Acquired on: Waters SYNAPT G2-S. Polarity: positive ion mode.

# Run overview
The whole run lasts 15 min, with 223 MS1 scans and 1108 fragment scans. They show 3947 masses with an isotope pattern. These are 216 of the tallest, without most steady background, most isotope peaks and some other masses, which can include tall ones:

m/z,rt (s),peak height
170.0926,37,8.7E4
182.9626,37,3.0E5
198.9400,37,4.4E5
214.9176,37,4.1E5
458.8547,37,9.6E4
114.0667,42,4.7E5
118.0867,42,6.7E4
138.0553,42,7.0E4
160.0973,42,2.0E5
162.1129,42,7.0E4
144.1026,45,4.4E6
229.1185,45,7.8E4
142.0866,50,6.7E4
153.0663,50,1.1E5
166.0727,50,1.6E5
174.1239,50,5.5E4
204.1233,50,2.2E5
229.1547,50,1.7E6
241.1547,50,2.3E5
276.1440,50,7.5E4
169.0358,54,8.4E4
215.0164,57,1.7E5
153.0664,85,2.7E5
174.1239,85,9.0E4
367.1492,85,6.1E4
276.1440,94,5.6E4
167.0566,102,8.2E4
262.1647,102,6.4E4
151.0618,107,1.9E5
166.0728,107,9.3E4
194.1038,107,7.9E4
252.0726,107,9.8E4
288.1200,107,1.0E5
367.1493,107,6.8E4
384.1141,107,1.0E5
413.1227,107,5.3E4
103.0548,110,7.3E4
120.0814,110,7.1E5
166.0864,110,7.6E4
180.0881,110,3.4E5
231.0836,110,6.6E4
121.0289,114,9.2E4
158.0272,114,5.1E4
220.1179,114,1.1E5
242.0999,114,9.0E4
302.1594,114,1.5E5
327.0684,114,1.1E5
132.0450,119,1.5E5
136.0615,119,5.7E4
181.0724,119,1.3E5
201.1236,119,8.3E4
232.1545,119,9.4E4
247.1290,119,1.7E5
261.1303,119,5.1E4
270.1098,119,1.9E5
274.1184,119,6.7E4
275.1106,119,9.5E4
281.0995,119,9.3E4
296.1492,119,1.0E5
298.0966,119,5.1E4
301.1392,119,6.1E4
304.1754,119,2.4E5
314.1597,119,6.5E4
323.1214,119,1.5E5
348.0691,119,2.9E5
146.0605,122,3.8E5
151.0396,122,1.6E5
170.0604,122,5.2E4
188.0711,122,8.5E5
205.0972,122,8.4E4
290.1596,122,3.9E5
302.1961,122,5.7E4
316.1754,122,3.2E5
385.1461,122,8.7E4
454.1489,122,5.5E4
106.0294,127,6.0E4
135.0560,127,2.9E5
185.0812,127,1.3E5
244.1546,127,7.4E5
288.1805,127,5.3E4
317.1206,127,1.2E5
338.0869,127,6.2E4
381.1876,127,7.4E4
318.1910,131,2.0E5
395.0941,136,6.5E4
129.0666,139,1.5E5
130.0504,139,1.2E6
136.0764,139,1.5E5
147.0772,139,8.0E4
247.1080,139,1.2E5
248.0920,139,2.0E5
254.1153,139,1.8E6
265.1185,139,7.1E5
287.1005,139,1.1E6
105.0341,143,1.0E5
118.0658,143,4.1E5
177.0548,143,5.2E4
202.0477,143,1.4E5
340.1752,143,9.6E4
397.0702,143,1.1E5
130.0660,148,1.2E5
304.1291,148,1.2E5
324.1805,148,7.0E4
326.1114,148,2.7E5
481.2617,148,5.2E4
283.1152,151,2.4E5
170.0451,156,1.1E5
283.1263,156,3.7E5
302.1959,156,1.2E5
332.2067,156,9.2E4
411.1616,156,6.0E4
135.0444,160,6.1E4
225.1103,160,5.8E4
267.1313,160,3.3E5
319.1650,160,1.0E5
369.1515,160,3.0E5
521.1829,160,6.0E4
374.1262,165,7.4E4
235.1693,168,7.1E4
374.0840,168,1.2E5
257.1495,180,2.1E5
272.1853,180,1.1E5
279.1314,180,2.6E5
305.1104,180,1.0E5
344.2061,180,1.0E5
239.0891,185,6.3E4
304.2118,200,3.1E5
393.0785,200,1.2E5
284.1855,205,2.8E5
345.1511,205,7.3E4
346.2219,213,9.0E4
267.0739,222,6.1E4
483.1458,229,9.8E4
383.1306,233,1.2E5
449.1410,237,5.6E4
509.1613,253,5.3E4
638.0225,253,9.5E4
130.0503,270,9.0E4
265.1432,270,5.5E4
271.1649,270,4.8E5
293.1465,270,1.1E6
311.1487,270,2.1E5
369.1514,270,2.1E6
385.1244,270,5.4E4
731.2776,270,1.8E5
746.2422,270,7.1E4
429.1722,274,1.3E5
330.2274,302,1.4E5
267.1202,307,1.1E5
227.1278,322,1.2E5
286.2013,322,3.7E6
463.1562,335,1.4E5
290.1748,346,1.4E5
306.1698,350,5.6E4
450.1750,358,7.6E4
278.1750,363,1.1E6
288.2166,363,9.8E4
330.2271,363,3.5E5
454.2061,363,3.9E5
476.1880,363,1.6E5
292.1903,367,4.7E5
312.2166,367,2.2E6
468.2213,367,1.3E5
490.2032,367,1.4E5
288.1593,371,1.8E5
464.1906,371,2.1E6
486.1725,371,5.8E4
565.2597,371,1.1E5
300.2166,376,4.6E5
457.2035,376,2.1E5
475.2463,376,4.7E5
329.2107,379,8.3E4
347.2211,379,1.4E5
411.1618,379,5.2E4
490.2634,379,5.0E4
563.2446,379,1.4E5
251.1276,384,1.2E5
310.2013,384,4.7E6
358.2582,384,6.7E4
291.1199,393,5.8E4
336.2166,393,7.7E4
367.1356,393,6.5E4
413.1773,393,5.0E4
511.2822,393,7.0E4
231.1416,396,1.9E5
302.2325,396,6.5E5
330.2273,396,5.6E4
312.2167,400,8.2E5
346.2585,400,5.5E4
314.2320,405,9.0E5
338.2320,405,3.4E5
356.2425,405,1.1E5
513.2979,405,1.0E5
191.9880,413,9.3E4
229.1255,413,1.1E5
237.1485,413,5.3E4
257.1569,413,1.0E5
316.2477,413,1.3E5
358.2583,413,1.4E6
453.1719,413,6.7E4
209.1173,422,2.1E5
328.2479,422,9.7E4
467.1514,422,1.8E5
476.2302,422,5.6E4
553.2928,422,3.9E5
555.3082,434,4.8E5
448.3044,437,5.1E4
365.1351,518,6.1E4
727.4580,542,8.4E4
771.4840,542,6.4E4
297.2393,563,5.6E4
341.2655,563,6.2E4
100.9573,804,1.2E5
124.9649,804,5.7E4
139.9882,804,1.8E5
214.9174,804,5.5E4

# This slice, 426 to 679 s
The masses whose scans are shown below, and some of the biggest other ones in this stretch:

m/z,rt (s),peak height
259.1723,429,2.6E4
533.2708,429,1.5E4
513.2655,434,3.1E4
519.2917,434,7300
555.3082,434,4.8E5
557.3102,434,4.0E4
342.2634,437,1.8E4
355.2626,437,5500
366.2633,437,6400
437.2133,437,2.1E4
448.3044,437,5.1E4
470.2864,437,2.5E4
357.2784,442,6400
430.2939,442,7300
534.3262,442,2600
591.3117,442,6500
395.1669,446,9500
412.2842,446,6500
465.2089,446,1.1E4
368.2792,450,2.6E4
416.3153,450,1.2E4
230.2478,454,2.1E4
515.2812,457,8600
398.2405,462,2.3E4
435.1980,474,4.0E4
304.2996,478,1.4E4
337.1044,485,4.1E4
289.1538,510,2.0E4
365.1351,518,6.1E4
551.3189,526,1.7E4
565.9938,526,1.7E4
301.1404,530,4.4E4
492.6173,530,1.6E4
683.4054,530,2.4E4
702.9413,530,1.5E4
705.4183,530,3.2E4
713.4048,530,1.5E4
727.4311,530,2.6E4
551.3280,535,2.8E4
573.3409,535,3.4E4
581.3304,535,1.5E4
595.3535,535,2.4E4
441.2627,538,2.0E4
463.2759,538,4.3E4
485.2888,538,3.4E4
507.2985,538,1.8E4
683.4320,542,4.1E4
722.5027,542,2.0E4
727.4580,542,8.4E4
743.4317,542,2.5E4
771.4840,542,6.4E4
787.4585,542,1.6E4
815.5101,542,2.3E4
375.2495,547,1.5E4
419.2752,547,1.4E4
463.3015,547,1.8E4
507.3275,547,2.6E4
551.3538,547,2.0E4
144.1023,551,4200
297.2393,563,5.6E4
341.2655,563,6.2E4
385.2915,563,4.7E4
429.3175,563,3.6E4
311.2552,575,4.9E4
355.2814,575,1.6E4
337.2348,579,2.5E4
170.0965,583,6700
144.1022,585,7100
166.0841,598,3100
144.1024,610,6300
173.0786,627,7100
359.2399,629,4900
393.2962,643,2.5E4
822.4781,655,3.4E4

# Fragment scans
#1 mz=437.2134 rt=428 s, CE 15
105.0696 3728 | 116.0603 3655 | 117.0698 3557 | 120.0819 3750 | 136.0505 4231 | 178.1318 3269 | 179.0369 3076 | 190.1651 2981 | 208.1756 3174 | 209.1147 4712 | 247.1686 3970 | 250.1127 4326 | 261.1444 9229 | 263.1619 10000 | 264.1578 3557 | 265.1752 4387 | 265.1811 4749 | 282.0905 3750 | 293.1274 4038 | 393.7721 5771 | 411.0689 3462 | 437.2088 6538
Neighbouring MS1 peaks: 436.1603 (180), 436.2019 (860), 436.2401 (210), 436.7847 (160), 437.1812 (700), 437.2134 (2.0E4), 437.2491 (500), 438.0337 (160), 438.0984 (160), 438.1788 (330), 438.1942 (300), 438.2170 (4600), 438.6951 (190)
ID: By mass alone: 120.0819 C8H10N+, 117.0698 C9H9+. Commonly read as 120.0819 (phenylalanine immonium), though other structures fit. No confident formula. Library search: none.

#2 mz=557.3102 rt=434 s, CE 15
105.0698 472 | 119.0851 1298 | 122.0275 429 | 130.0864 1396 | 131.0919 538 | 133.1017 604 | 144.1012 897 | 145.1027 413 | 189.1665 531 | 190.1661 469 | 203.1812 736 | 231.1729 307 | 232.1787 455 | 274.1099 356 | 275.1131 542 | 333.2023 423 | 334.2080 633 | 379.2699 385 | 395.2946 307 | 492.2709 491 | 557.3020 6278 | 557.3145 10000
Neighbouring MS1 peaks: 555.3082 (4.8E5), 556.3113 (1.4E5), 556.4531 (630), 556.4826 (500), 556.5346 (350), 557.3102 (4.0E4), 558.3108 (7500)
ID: By mass alone: 133.1017 C10H13+, 105.0698 C8H9+. No confident formula. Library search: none.

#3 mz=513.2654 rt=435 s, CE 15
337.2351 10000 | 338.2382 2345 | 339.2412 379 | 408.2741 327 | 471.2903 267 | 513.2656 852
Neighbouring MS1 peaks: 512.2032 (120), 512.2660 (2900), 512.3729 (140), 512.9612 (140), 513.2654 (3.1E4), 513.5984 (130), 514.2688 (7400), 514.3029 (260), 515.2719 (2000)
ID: Likely formula C24H42O10 ([M+Na]+, ion C24H42NaO10+). (p = 0.79). Class: Fatty Acyls.
Peak assignments:
  513.2656 C24H42NaO10+ precursor
  337.2351 C18H34NaO4+
Chance of each structure for C24H42O10 [M+Na]+:
  10-Hydroxy-octadec-12Z-enoate-9-glucuronide, CCCCCC=CCC(O)C(CCCCCCCC(=O)O)OC1OC(C(=O)O)C(O)C(O)C1O (0.09)
  9-Hydroxy-10-O-glucuronoside-12Z-octadecenoate, CCCCCC=CCC(OC1OC(C(=O)O)C(O)C(O)C1O)C(O)CCCCCCCC(=O)O (0.07)
  12-Hydroxy-13-O-glucuronoside-octadec-9Z-enoate, CCCCCC(O)C(CC=CCCCCCCCC(=O)O)OC1OC(C(=O)O)C(O)C(O)C1O (0.06)
  12-O-Glucuronoside-13-hydroxyoctadec-9Z-enoate, CCCCCC(OC1OC(C(=O)O)C(O)C(O)C1O)C(O)CC=CCCCCCCCC(=O)O (0.06)
  something else (0.72)

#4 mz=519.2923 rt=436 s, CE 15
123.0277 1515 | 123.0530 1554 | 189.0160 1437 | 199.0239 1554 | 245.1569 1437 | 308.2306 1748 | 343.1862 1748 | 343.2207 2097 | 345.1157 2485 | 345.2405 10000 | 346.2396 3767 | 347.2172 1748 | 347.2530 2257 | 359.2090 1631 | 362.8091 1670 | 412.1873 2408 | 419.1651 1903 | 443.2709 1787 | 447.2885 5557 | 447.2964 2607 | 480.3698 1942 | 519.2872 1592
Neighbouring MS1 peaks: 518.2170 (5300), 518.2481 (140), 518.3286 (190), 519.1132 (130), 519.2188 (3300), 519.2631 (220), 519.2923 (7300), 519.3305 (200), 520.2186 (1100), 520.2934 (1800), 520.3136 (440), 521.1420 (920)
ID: Tentative composition C27H44NaO8+. This scan alone may not settle the call.

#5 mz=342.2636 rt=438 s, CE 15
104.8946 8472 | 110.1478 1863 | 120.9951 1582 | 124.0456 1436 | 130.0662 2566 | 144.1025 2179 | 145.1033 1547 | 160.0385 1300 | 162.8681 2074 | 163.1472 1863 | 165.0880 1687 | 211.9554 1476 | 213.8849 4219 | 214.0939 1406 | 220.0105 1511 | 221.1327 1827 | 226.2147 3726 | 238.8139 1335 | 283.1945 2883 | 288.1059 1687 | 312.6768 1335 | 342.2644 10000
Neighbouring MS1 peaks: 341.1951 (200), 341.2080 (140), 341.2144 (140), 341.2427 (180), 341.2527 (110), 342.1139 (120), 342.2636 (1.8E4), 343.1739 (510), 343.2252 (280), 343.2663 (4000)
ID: Tentative composition C19H36NO4+. This scan alone may not settle the call. Some main peaks are unassigned, so the spectrum may be mixed.

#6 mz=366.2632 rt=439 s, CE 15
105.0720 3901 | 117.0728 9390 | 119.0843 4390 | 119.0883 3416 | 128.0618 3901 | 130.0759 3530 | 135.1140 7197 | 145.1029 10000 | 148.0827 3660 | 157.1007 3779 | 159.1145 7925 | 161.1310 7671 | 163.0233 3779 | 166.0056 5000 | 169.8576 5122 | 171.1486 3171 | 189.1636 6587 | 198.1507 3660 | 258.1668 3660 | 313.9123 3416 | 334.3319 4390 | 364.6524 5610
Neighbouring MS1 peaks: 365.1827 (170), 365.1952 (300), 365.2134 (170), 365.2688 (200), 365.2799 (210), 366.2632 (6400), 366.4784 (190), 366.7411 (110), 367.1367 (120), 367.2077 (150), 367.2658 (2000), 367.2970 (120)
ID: Tentative composition C21H36NO4+. Some main peaks are unassigned, so the spectrum may be mixed.

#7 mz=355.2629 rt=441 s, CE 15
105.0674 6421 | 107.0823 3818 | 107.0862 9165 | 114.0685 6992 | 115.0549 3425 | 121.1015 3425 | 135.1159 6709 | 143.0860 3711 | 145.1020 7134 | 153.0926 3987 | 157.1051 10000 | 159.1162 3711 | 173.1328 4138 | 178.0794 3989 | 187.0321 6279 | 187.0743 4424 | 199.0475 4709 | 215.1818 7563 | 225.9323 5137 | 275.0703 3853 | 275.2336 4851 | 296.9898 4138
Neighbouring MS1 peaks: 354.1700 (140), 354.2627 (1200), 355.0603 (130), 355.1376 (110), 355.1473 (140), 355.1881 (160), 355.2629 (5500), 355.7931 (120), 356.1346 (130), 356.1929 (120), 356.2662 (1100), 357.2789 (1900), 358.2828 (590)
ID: Composition C24H35O2+; not identified further. This scan alone may not settle the call. Some main peaks are unassigned, so the spectrum may be mixed.

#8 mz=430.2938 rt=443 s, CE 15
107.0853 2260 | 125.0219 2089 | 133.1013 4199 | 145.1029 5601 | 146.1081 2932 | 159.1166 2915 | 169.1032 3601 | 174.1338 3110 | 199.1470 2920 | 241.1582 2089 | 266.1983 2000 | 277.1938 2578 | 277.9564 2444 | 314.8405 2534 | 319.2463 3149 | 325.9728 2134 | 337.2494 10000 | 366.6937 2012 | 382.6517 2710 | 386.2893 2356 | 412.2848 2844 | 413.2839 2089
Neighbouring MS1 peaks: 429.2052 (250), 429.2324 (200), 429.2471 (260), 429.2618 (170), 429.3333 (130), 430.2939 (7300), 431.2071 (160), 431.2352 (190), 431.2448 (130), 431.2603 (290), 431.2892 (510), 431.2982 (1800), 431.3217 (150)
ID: Tentative composition C26H40NO4+. This scan alone may not settle the call. Some main peaks are unassigned, so the spectrum may be mixed.

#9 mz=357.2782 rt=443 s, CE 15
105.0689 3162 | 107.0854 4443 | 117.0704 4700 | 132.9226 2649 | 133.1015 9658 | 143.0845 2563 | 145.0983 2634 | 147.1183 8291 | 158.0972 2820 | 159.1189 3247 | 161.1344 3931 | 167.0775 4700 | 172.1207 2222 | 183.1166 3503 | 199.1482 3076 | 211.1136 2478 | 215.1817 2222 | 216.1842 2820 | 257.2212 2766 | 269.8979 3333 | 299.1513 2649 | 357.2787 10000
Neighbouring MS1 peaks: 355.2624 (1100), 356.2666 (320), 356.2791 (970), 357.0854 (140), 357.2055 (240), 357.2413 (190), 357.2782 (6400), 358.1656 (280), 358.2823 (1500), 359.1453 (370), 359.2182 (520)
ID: Tentative composition C24H37O2+. Some main peaks are unassigned, so the spectrum may be mixed.

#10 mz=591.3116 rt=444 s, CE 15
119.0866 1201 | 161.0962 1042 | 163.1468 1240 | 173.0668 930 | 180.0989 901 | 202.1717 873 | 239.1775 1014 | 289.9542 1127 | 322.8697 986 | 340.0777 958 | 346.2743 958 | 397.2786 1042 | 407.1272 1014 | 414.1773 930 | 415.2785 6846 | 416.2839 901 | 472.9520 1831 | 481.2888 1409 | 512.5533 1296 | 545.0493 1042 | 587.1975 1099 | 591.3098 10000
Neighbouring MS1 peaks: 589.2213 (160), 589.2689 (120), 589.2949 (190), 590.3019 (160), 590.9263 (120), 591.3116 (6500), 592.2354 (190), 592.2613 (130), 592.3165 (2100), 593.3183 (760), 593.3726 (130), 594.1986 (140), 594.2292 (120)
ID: Composition C30H48NaO10+; not identified further. This scan alone may not settle the call.

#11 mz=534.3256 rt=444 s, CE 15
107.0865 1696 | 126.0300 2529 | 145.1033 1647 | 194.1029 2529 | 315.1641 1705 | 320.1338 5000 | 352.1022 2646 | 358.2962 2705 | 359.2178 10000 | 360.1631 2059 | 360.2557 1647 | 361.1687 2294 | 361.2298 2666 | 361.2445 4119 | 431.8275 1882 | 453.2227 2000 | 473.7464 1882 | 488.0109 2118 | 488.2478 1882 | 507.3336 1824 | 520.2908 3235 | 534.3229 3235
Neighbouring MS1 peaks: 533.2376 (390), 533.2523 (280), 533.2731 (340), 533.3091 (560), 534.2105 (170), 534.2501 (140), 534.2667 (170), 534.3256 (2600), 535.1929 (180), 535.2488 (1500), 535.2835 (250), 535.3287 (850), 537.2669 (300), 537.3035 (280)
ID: Losses from the precursor: C6H8O6 to 358.2962. By mass alone: 107.0865 C8H11+. No confident formula. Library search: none.

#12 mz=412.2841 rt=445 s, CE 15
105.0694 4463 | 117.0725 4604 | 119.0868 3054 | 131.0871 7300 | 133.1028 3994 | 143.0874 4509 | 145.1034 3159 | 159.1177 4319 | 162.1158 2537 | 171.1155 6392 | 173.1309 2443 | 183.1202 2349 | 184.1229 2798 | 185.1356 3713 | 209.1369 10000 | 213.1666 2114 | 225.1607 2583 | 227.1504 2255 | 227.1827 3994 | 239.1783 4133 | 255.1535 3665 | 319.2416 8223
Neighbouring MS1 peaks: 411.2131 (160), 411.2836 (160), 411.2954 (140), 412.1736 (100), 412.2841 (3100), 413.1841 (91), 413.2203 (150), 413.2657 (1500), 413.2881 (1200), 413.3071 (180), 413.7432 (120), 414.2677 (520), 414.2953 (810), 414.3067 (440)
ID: Elutes with scan 8, which has this ion among its fragments, so it may be a piece broken off in the ion source. From this scan alone: Tentative composition C26H38NO3+. This scan alone may not settle the call. Some main peaks are unassigned, so the spectrum may be mixed.

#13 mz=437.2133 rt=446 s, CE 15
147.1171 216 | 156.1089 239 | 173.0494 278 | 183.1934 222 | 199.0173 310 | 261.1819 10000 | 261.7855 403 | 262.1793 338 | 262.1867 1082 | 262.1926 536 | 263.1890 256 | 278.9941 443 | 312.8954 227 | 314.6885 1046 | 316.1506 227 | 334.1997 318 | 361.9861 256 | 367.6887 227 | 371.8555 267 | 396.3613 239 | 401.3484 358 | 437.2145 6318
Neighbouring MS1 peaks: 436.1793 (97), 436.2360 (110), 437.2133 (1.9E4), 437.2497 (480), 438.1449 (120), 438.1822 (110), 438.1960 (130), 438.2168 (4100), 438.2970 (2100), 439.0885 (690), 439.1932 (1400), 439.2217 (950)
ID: Losses from the precursor: C6H8O6 to 261.1819. Formula candidates: C18H33N2O10+ 0.09. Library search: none.

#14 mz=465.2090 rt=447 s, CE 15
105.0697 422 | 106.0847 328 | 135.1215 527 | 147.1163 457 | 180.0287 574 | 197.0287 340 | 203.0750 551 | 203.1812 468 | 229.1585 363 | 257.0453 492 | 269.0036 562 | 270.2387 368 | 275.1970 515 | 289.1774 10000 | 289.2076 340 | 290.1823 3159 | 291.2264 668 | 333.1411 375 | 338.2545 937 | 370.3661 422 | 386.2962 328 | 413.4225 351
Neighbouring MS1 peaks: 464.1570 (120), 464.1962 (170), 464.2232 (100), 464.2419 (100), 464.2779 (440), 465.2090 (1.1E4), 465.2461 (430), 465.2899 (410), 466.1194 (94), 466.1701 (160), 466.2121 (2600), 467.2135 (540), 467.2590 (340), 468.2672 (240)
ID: Tentative composition C22H34NaO9+. (p = 0.55).
Peak assignments:
  289.1774 C16H26NaO3+
  275.1970 C16H28NaO2+
  203.1812 C15H23+
  147.1163 C11H15+
  105.0697 C8H9+

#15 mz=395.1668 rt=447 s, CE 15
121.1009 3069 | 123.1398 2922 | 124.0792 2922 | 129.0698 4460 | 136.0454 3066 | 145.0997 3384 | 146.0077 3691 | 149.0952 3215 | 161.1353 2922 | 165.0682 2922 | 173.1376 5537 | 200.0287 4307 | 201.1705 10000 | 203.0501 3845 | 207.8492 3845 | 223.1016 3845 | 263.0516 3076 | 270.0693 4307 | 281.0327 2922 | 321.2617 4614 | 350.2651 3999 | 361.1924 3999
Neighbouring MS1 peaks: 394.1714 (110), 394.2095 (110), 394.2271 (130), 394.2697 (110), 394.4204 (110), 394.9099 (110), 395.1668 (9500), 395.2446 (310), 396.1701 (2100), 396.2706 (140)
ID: By mass alone: 129.0698 C10H9+. No confident formula. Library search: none.

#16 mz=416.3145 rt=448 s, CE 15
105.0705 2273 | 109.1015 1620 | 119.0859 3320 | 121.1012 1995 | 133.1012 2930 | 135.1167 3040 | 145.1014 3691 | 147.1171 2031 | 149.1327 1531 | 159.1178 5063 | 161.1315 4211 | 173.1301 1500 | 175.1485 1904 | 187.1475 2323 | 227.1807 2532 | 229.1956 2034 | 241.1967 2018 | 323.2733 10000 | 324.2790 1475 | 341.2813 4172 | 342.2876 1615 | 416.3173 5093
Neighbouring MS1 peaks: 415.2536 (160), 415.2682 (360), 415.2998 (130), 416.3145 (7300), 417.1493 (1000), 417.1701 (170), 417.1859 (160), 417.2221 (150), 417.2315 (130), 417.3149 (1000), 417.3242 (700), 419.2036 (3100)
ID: Likely Glycolithocholic acid, CC(CCC(=O)NCC(=O)O)C1CCC2C3CCC4CC(O)CCC4(C)C3CCC12C or a close isomer (C26H43NO4, [M+H-H2O]+). (p = 0.87). Class: Steroids and steroid derivatives.
Peak assignments:
  416.3173 C26H42NO3+ precursor
  341.2813 C24H37O+
  323.2733 C24H35+
  241.1967 C18H25+
  229.1956 C17H25+
  227.1807 C17H23+
  187.1475 C14H19+
  175.1485 C13H19+
  161.1315 C12H17+
  159.1178 C12H15+
  149.1327 C11H17+
  147.1171 C11H15+
  145.1014 C11H13+
  135.1167 C10H15+
  133.1012 C10H13+
  121.1012 C9H13+
  119.0859 C9H11+
  109.1015 C8H13+
  105.0705 C8H9+
Chance of each structure:
  Glycolithocholic acid, CC(CCC(=O)NCC(=O)O)C1CCC2C3CCC4CC(O)CCC4(C)C3CCC12C as [M+H-H2O]+ (0.30)
  CC(CCC(=O)NCC(=O)O)C1CCC2C3CCC4CC=CCC4(C)C3CCC12C as [M+H]+ (in silico) (0.03)
  something else (0.67)

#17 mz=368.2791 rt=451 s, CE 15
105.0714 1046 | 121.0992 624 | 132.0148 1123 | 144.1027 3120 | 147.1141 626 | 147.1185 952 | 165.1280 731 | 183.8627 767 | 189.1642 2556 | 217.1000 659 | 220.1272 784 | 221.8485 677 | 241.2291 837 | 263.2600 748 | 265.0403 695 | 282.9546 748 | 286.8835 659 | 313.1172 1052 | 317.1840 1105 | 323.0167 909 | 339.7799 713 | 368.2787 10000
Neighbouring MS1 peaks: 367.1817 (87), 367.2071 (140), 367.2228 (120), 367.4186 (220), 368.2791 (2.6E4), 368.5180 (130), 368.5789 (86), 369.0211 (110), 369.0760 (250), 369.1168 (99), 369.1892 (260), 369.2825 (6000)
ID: Tentative composition C21H38NO4+.

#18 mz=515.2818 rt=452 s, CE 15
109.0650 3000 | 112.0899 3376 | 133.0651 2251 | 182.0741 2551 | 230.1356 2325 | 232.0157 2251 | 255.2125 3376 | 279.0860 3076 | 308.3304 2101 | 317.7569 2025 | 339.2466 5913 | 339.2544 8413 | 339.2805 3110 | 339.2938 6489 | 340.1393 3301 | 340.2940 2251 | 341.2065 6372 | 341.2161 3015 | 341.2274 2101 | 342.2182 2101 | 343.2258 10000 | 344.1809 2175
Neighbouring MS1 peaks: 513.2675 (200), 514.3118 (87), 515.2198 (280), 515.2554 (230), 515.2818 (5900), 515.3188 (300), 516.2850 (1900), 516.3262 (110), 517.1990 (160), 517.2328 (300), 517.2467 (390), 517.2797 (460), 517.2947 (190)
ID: No confident formula. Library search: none.

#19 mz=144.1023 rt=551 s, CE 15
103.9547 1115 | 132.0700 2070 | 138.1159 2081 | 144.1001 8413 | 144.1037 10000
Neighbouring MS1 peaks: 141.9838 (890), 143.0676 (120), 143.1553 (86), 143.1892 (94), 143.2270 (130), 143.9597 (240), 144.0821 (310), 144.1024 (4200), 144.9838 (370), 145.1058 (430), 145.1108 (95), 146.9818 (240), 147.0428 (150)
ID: Tentative composition C7H14NO2+.

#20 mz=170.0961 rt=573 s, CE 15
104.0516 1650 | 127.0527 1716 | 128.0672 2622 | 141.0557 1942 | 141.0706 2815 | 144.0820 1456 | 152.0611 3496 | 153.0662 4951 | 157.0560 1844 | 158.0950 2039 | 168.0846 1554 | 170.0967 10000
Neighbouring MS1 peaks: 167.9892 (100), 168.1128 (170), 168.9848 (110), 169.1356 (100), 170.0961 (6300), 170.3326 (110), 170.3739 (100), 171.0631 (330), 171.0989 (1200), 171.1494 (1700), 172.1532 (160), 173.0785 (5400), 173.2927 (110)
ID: Composition C12H12N+; not identified further.

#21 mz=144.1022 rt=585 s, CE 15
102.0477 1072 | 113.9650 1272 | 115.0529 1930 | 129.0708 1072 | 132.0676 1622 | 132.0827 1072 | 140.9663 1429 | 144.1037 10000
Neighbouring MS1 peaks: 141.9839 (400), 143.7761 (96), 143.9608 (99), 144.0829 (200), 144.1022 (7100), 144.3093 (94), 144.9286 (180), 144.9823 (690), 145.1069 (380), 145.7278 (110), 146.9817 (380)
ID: Tentative composition C7H14NO2+.

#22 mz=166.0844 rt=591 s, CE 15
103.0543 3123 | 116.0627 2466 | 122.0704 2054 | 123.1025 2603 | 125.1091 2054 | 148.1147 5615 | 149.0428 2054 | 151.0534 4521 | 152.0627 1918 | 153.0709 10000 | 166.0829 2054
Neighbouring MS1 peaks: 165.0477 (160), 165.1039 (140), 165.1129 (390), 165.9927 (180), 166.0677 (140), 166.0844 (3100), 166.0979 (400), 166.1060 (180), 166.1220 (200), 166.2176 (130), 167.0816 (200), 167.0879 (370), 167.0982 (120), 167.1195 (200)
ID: Tentative composition C7H13NNaO2+. Another ion of the same compound would help confirm this. Some main peaks are unassigned, so the spectrum may be mixed. The spectrum may be mixed.

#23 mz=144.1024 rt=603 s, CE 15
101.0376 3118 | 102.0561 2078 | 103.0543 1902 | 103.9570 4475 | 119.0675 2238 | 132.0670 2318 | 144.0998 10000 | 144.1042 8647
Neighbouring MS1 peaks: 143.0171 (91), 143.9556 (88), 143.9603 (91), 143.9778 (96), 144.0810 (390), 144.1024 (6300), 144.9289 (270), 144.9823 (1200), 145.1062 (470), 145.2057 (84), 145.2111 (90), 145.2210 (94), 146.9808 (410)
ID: Tentative composition C7H14NO2+. This scan alone may not settle the call.

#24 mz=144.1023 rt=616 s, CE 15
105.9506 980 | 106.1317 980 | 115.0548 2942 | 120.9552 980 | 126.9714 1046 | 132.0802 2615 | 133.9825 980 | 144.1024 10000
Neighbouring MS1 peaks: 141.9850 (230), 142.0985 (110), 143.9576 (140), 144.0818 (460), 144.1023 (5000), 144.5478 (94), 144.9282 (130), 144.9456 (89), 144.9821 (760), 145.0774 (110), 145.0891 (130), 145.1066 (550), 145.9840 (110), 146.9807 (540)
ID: Tentative composition C7H14NO2+.

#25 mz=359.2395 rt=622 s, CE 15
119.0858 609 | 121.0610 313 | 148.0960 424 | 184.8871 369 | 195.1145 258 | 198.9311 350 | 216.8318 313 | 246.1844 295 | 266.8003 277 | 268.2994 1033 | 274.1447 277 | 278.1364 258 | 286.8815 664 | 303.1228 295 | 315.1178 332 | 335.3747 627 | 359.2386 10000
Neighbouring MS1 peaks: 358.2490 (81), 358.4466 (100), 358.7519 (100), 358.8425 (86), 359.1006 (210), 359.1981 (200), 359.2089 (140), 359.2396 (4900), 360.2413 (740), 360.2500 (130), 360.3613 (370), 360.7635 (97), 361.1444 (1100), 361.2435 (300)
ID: By mass alone: 148.0960 C6H14NO3+, 119.0858 C9H11+. No confident formula. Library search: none.

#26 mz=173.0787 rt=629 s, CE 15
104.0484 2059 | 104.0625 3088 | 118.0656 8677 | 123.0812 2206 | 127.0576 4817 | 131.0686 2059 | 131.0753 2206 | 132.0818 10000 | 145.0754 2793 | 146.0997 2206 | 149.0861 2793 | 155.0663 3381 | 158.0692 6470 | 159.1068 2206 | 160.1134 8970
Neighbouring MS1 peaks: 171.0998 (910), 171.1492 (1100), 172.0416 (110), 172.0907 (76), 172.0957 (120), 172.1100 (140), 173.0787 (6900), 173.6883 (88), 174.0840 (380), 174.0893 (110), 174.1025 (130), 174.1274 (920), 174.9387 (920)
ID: Losses from the precursor: C2H2O to 131.0686. No confident formula. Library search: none.

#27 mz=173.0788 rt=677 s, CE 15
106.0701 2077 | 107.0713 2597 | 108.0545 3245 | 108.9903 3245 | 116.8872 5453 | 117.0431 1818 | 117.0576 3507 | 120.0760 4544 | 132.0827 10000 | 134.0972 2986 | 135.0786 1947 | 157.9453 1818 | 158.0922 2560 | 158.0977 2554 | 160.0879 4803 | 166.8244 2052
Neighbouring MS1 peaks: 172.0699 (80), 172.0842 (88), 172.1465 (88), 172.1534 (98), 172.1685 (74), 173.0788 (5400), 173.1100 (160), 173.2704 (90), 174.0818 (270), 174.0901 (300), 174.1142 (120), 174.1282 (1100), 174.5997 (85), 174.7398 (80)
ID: No confident formula. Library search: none.

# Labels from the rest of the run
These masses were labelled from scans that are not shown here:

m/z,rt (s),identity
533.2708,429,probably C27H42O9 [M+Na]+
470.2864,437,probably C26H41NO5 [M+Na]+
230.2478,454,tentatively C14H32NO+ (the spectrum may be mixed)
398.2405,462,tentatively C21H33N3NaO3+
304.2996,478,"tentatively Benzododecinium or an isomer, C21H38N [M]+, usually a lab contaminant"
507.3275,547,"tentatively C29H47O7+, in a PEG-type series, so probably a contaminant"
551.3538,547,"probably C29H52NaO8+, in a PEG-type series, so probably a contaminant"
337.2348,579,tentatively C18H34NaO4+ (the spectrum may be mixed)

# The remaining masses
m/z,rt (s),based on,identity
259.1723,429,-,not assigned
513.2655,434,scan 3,probably C24H42O10 [M+Na]+
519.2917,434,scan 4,tentatively C27H44NaO8+
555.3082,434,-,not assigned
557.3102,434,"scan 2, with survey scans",probably an isotope peak of 555.3082
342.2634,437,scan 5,tentatively C19H36NO4+ (the spectrum may be mixed)
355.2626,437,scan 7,probably C24H35O2+ (the spectrum may be mixed)
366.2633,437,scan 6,tentatively C21H36NO4+ (the spectrum may be mixed)
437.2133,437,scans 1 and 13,not assigned
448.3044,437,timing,probably [M+H]+ of the molecule that gives 470.2864 (C26H41NO5)
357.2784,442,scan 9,tentatively C24H37O2+ (the spectrum may be mixed)
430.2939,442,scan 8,tentatively C26H40NO4+ (the spectrum may be mixed)
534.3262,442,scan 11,not assigned
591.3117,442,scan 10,probably C30H48NaO10+
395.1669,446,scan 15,not assigned
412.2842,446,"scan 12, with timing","C26H38NO3+, probably an in-source fragment of the molecule that gives 430.2939 (tentatively C26H40NO4+)"
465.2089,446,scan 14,tentatively C22H34NaO9+
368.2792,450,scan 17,tentatively C21H38NO4+
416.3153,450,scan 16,"likely Glycolithocholic acid or an isomer, C26H43NO4 [M+H-H2O]+"
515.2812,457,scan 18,not assigned
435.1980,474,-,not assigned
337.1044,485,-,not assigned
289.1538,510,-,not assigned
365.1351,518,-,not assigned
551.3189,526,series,"probably an ethoxylated polymer, in a series 44.026 Da apart in neutral mass"
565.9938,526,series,"probably an ethoxylated polymer, in a series 44.026 Da apart in neutral mass"
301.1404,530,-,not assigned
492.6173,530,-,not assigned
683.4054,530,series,"probably an ethoxylated polymer, in a series 44.026 Da apart in neutral mass"
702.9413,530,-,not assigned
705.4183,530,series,"probably an ethoxylated polymer, in a series 44.026 Da apart in neutral mass"
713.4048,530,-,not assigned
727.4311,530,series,"probably an ethoxylated polymer, in a series 44.026 Da apart in neutral mass"
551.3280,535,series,"probably an ethoxylated polymer, in a series 44.026 Da apart in neutral mass"
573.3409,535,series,"probably an ethoxylated polymer, in a series 44.026 Da apart in neutral mass"
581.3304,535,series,"probably an ethoxylated polymer, in a series 44.026 Da apart in neutral mass"
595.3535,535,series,"probably an ethoxylated polymer, in a series 44.026 Da apart in neutral mass"
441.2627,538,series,"probably an ethoxylated polymer, in a series 44.026 Da apart in neutral mass"
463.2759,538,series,"probably an ethoxylated polymer, in a series 44.026 Da apart in neutral mass"
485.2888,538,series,"probably an ethoxylated polymer, in a series 44.026 Da apart in neutral mass"
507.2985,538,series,"probably an ethoxylated polymer, in a series 44.026 Da apart in neutral mass"
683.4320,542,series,"probably an ethoxylated polymer, in a series 44.026 Da apart in neutral mass"
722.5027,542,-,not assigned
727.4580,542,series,"probably an ethoxylated polymer, in a series 44.026 Da apart in neutral mass"
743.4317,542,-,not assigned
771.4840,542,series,"probably an ethoxylated polymer, in a series 44.026 Da apart in neutral mass"
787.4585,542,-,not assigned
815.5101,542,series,"probably an ethoxylated polymer, in a series 44.026 Da apart in neutral mass"
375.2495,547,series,"probably an ethoxylated polymer, in a series 44.026 Da apart in neutral mass"
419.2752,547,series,"probably an ethoxylated polymer, in a series 44.026 Da apart in neutral mass"
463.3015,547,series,"probably an ethoxylated polymer, in a series 44.026 Da apart in neutral mass"
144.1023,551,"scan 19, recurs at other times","tentatively C7H14NO2+ (perhaps background, or a peak's tail)"
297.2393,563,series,"probably an ethoxylated polymer, in a series 44.026 Da apart in neutral mass"
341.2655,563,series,"probably an ethoxylated polymer, in a series 44.026 Da apart in neutral mass"
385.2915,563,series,"probably an ethoxylated polymer, in a series 44.026 Da apart in neutral mass"
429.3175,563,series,"probably an ethoxylated polymer, in a series 44.026 Da apart in neutral mass"
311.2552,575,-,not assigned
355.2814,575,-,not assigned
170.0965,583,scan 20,probably C12H12N+
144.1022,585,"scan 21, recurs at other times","tentatively C7H14NO2+ (perhaps background, or a peak's tail)"
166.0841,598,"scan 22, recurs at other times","tentatively C7H13NNaO2+ (the spectrum may be mixed) (perhaps background, or a peak's tail)"
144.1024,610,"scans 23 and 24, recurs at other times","tentatively C7H14NO2+ (perhaps background, or a peak's tail)"
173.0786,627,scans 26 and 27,not assigned
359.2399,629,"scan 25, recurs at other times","not assigned (perhaps background, or a peak's tail)"
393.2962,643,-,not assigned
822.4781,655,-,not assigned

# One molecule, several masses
- At 437 s, 2 masses probably come from one molecule, C26H41NO5: 470.2864 [M+Na]+ and 448.3044 [M+H]+.